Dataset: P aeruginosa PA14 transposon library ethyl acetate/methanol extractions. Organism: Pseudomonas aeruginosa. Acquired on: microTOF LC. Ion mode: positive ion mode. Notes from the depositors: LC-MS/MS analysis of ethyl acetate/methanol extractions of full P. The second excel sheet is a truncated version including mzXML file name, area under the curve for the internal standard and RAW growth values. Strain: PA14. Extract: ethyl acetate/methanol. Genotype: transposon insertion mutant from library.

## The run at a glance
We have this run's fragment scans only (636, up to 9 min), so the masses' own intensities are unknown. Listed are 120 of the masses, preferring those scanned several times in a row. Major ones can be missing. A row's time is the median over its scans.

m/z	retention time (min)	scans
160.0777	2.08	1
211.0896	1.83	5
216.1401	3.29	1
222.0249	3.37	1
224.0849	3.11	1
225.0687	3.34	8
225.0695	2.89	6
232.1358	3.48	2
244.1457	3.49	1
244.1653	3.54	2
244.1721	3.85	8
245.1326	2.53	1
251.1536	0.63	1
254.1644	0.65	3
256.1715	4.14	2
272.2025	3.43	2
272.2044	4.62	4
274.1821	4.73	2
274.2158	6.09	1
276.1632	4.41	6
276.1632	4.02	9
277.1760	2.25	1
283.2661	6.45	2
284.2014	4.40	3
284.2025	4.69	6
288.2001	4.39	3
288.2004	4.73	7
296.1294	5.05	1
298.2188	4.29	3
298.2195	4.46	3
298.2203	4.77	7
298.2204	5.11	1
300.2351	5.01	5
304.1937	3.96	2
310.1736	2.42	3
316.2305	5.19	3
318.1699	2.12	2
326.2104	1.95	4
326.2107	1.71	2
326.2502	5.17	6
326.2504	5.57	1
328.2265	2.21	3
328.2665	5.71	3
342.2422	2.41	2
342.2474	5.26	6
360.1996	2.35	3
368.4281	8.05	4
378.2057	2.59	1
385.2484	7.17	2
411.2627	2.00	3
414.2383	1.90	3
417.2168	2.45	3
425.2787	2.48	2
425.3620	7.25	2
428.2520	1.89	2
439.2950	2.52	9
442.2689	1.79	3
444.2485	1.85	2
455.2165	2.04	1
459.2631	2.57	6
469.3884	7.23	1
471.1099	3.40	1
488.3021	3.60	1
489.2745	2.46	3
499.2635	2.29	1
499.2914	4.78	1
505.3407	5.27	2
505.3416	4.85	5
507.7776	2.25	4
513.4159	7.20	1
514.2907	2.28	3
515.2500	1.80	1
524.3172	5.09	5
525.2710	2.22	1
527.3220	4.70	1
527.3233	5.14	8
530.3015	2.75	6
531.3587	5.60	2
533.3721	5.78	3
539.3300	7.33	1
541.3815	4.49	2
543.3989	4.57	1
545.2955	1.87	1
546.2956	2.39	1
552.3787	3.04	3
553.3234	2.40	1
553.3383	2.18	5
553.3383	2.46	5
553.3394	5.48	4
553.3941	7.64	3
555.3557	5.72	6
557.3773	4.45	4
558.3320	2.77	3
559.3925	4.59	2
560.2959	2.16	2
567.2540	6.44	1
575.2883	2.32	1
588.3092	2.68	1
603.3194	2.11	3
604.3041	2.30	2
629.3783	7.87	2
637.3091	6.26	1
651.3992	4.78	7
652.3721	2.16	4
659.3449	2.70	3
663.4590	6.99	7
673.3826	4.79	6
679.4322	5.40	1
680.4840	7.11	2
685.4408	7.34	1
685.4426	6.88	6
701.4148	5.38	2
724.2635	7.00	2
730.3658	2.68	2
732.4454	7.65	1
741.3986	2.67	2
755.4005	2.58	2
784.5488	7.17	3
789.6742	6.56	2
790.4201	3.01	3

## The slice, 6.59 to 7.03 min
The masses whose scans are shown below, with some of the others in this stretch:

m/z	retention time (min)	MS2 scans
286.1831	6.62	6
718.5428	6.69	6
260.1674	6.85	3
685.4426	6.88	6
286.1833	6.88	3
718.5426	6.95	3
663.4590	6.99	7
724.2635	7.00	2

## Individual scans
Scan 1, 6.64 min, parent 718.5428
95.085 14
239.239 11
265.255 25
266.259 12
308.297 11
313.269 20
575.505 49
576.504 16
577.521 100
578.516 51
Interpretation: Probably PE 34:1, C39H76NO8P, as [M+H]+.
Annotated peaks:
- 95.085: C7H11+
- 239.239: C16H31O+
- 265.255: C18H33O+
- 308.297: C20H38NO+
- 575.505: C37H67O4+
- 577.521: C37H69O4+
- 578.516: C36H68NO4+

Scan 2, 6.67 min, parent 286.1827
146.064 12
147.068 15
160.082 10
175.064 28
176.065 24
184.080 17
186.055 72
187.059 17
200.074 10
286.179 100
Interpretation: Tentative composition C18H24NO2+.
Annotated peaks:
- 186.055: C11H8NO2+
- 286.179: precursor
Possible structures for C18H23NO2 [M+H]+ (probability):
- 1-hydroxy-2-(non-1-en-1-yl)quinolin-4-one, CCCCCCCC=Cc1cc(=O)c2ccccc2n1O, p=25%
- 1-hydroxy-2-[(E)-non-2-enyl]quinolin-4-one, CCCCCCC=CCc1cc(=O)c2ccccc2n1O, p=4%
- not listed, p=71%

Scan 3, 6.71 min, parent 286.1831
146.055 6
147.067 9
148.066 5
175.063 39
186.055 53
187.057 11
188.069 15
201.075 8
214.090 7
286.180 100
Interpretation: Reads as calcium adduct ion (CaC15H29NNa+).

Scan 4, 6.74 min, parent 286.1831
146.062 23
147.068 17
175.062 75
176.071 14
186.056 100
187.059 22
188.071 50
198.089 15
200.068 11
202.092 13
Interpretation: C18H24NO2+; most likely C18H23NO2 as [M+H]+. No structure assigned. Class: Quinolines and derivatives. A better scan would help confirm this.
Annotated peaks:
- 176.071: C10H10NO2+
- 186.056: C11H8NO2+
- 188.071: C11H10NO2+ loss of C7H14
- 198.089: C13H12NO+ loss of C5H12O
- 200.068: C12H10NO2+ loss of C6H14

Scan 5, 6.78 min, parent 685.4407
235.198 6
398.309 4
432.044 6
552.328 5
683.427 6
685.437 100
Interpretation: Tentative composition C42H63NaO4P+. Another ion of the same compound would help confirm this.

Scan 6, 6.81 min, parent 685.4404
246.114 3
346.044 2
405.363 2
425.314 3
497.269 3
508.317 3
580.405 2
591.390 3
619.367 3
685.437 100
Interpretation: Tentatively Tris(2,4-di-tert-butylphenyl)phosphate, CC(C)(C)c1ccc(OP(=O)(Oc2ccc(C(C)(C)C)cc2C(C)(C)C)Oc2ccc(C(C)(C)C)cc2C(C)(C)C)c(C(C)(C)C)c1 (C42H63O4P, [M+Na]+). Another ion of the same compound would help confirm this.

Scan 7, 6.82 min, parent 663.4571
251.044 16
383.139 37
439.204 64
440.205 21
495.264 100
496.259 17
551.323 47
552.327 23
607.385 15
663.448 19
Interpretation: Tentatively Tris(2,4-di-tert-butylphenyl)phosphate, CC(C)(C)c1ccc(OP(=O)(Oc2ccc(C(C)(C)C)cc2C(C)(C)C)Oc2ccc(C(C)(C)C)cc2C(C)(C)C)c(C(C)(C)C)c1 (C42H63O4P, [M+H]+).
Annotated peaks:
- 251.044: C12H12O4P+
- 383.139: C22H24O4P+
- 439.204: C26H32O4P+
- 495.264: C30H40O4P+
- 551.323: C34H48O4P+
- 607.385: C38H56O4P+ loss of C4H8
- 663.448: precursor
Possible structures for C42H63O4P [M+H]+ (probability):
- Tris(2,4-di-tert-butylphenyl)phosphate, CC(C)(C)c1ccc(OP(=O)(Oc2ccc(C(C)(C)C)cc2C(C)(C)C)Oc2ccc(C(C)(C)C)cc2C(C)(C)C)c(C(C)(C)C)c1, p=62%
- not listed, p=38%

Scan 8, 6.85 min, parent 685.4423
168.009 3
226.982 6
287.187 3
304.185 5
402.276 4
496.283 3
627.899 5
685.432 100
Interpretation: Tentative composition C42H63NaO4P+. Another ion of the same compound would help confirm this.

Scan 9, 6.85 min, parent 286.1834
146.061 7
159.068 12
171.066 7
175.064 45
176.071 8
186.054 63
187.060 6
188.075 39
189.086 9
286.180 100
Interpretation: Reads as calcium adduct ion (CaC14H30O3+).

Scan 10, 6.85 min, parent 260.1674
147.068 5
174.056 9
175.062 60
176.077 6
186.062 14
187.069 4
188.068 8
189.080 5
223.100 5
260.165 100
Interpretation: Reads as calcium adduct ion (CaC15H26N+).

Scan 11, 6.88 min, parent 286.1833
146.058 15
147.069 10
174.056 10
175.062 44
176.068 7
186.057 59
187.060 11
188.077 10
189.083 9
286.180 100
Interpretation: Reads as calcium adduct ion (CaC14H30O3+).

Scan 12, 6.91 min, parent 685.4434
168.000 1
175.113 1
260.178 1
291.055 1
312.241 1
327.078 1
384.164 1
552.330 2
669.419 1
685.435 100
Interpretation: Tentative composition C42H63NaO4P+. Another ion of the same compound would help confirm this.
Annotated peaks:
- 175.113: C12H15O+
- 685.435: precursor

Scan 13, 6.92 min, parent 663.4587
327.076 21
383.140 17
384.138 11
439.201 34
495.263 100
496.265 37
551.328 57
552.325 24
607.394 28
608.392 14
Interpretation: [M+H]+ of C42H63O4P, probably Tris(2,4-di-tert-butylphenyl)phosphate, CC(C)(C)c1ccc(OP(=O)(Oc2ccc(C(C)(C)C)cc2C(C)(C)C)Oc2ccc(C(C)(C)C)cc2C(C)(C)C)c(C(C)(C)C)c1. Class: Organic phosphoric acids and derivatives.
Annotated peaks:
- 327.076: C18H16O4P+
- 383.140: C22H24O4P+
- 439.201: C26H32O4P+
- 495.263: C30H40O4P+
- 551.328: C34H48O4P+
- 607.394: C38H56O4P+ loss of C4H8
Possible structures for C42H63O4P [M+H]+ (probability):
- Tris(2,4-di-tert-butylphenyl)phosphate, CC(C)(C)c1ccc(OP(=O)(Oc2ccc(C(C)(C)C)cc2C(C)(C)C)Oc2ccc(C(C)(C)C)cc2C(C)(C)C)c(C(C)(C)C)c1, p=82%
- not listed, p=18%

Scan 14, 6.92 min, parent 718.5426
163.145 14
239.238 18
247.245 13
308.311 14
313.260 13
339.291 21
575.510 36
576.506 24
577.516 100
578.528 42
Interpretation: A weak lead: PE 34:1, C39H76NO8P, [M+H]+.
Annotated peaks:
- 239.238: C16H31O+
- 247.245: C18H31+
- 339.291: C21H39O3+
- 576.506: C33H71NO4P+
- 577.516: C37H69O4+
- 578.528: C33H73NO4P+

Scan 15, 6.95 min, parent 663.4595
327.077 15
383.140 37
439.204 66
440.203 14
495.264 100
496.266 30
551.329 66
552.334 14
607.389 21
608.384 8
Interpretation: Tentative composition C42H64O4P+. A better scan would help confirm this.
Annotated peaks:
- 383.140: C22H24O4P+
- 439.204: C26H32O4P+
- 495.264: C30H40O4P+
- 551.329: C34H48O4P+
- 607.389: C38H56O4P+ loss of C4H8
Possible structures for C42H63O4P [M+H]+ (probability):
- Tris(2,4-di-tert-butylphenyl)phosphate, CC(C)(C)c1ccc(OP(=O)(Oc2ccc(C(C)(C)C)cc2C(C)(C)C)Oc2ccc(C(C)(C)C)cc2C(C)(C)C)c(C(C)(C)C)c1, p=31%
- not listed, p=69%

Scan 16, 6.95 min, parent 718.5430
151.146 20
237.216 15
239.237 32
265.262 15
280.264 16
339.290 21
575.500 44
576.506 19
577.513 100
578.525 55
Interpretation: Tentative composition C39H77NO8P+.
Annotated peaks:
- 239.237: C16H31O+
- 280.264: C18H34NO+
- 339.290: C21H39O3+
- 578.525: C33H73NO4P+

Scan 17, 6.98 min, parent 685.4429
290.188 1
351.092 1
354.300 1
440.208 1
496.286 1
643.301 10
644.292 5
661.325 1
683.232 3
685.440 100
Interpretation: Ion formula C42H63NaO4P+; adduct and structure open. Another ion of the same compound would help confirm this.

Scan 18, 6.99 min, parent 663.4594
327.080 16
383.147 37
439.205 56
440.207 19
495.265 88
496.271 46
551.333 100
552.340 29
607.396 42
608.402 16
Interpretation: [M+H]+ of C42H63O4P, probably Tris(2,4-di-tert-butylphenyl)phosphate, CC(C)(C)c1ccc(OP(=O)(Oc2ccc(C(C)(C)C)cc2C(C)(C)C)Oc2ccc(C(C)(C)C)cc2C(C)(C)C)c(C(C)(C)C)c1.
Annotated peaks:
- 439.205: C26H32O4P+
- 495.265: C30H40O4P+
- 551.333: C34H48O4P+
- 607.396: C38H56O4P+ loss of C4H8
Possible structures for C42H63O4P [M+H]+ (probability):
- Tris(2,4-di-tert-butylphenyl)phosphate, CC(C)(C)c1ccc(OP(=O)(Oc2ccc(C(C)(C)C)cc2C(C)(C)C)Oc2ccc(C(C)(C)C)cc2C(C)(C)C)c(C(C)(C)C)c1, p=81%
- not listed, p=19%

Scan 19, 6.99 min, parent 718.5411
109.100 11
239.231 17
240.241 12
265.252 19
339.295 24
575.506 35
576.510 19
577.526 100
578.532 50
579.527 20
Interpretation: C39H77NO8P+; most likely C39H76NO8P as [M+H]+. No structure assigned.
Annotated peaks:
- 109.100: C8H13+
- 265.252: C18H33O+
- 575.506: C37H67O4+
- 576.510: C33H71NO4P+
- 577.526: C34H74O4P+
- 578.532: C33H73NO4P+

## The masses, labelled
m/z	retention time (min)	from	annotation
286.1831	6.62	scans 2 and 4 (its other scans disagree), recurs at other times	probably C18H23NO2 [M+H]+ (perhaps background, or a peak's tail)
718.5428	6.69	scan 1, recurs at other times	likely PE 34:1, C39H76NO8P [M+H]+ (perhaps background, or a peak's tail)
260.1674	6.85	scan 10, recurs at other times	probably a calcium adduct ion (perhaps background, or a peak's tail)
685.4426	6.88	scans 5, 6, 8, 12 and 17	tentatively Tris(2,4-di-tert-butylphenyl)phosphate, C42H63O4P [M+Na]+, usually a lab contaminant
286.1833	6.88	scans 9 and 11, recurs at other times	probably a calcium adduct ion (perhaps background, or a peak's tail)
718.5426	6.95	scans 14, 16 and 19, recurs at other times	tentatively PE 34:1, C39H76NO8P [M+H]+ (perhaps background, or a peak's tail)
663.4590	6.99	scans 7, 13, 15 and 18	likely Tris(2,4-di-tert-butylphenyl)phosphate, C42H63O4P [M+H]+, usually a lab contaminant
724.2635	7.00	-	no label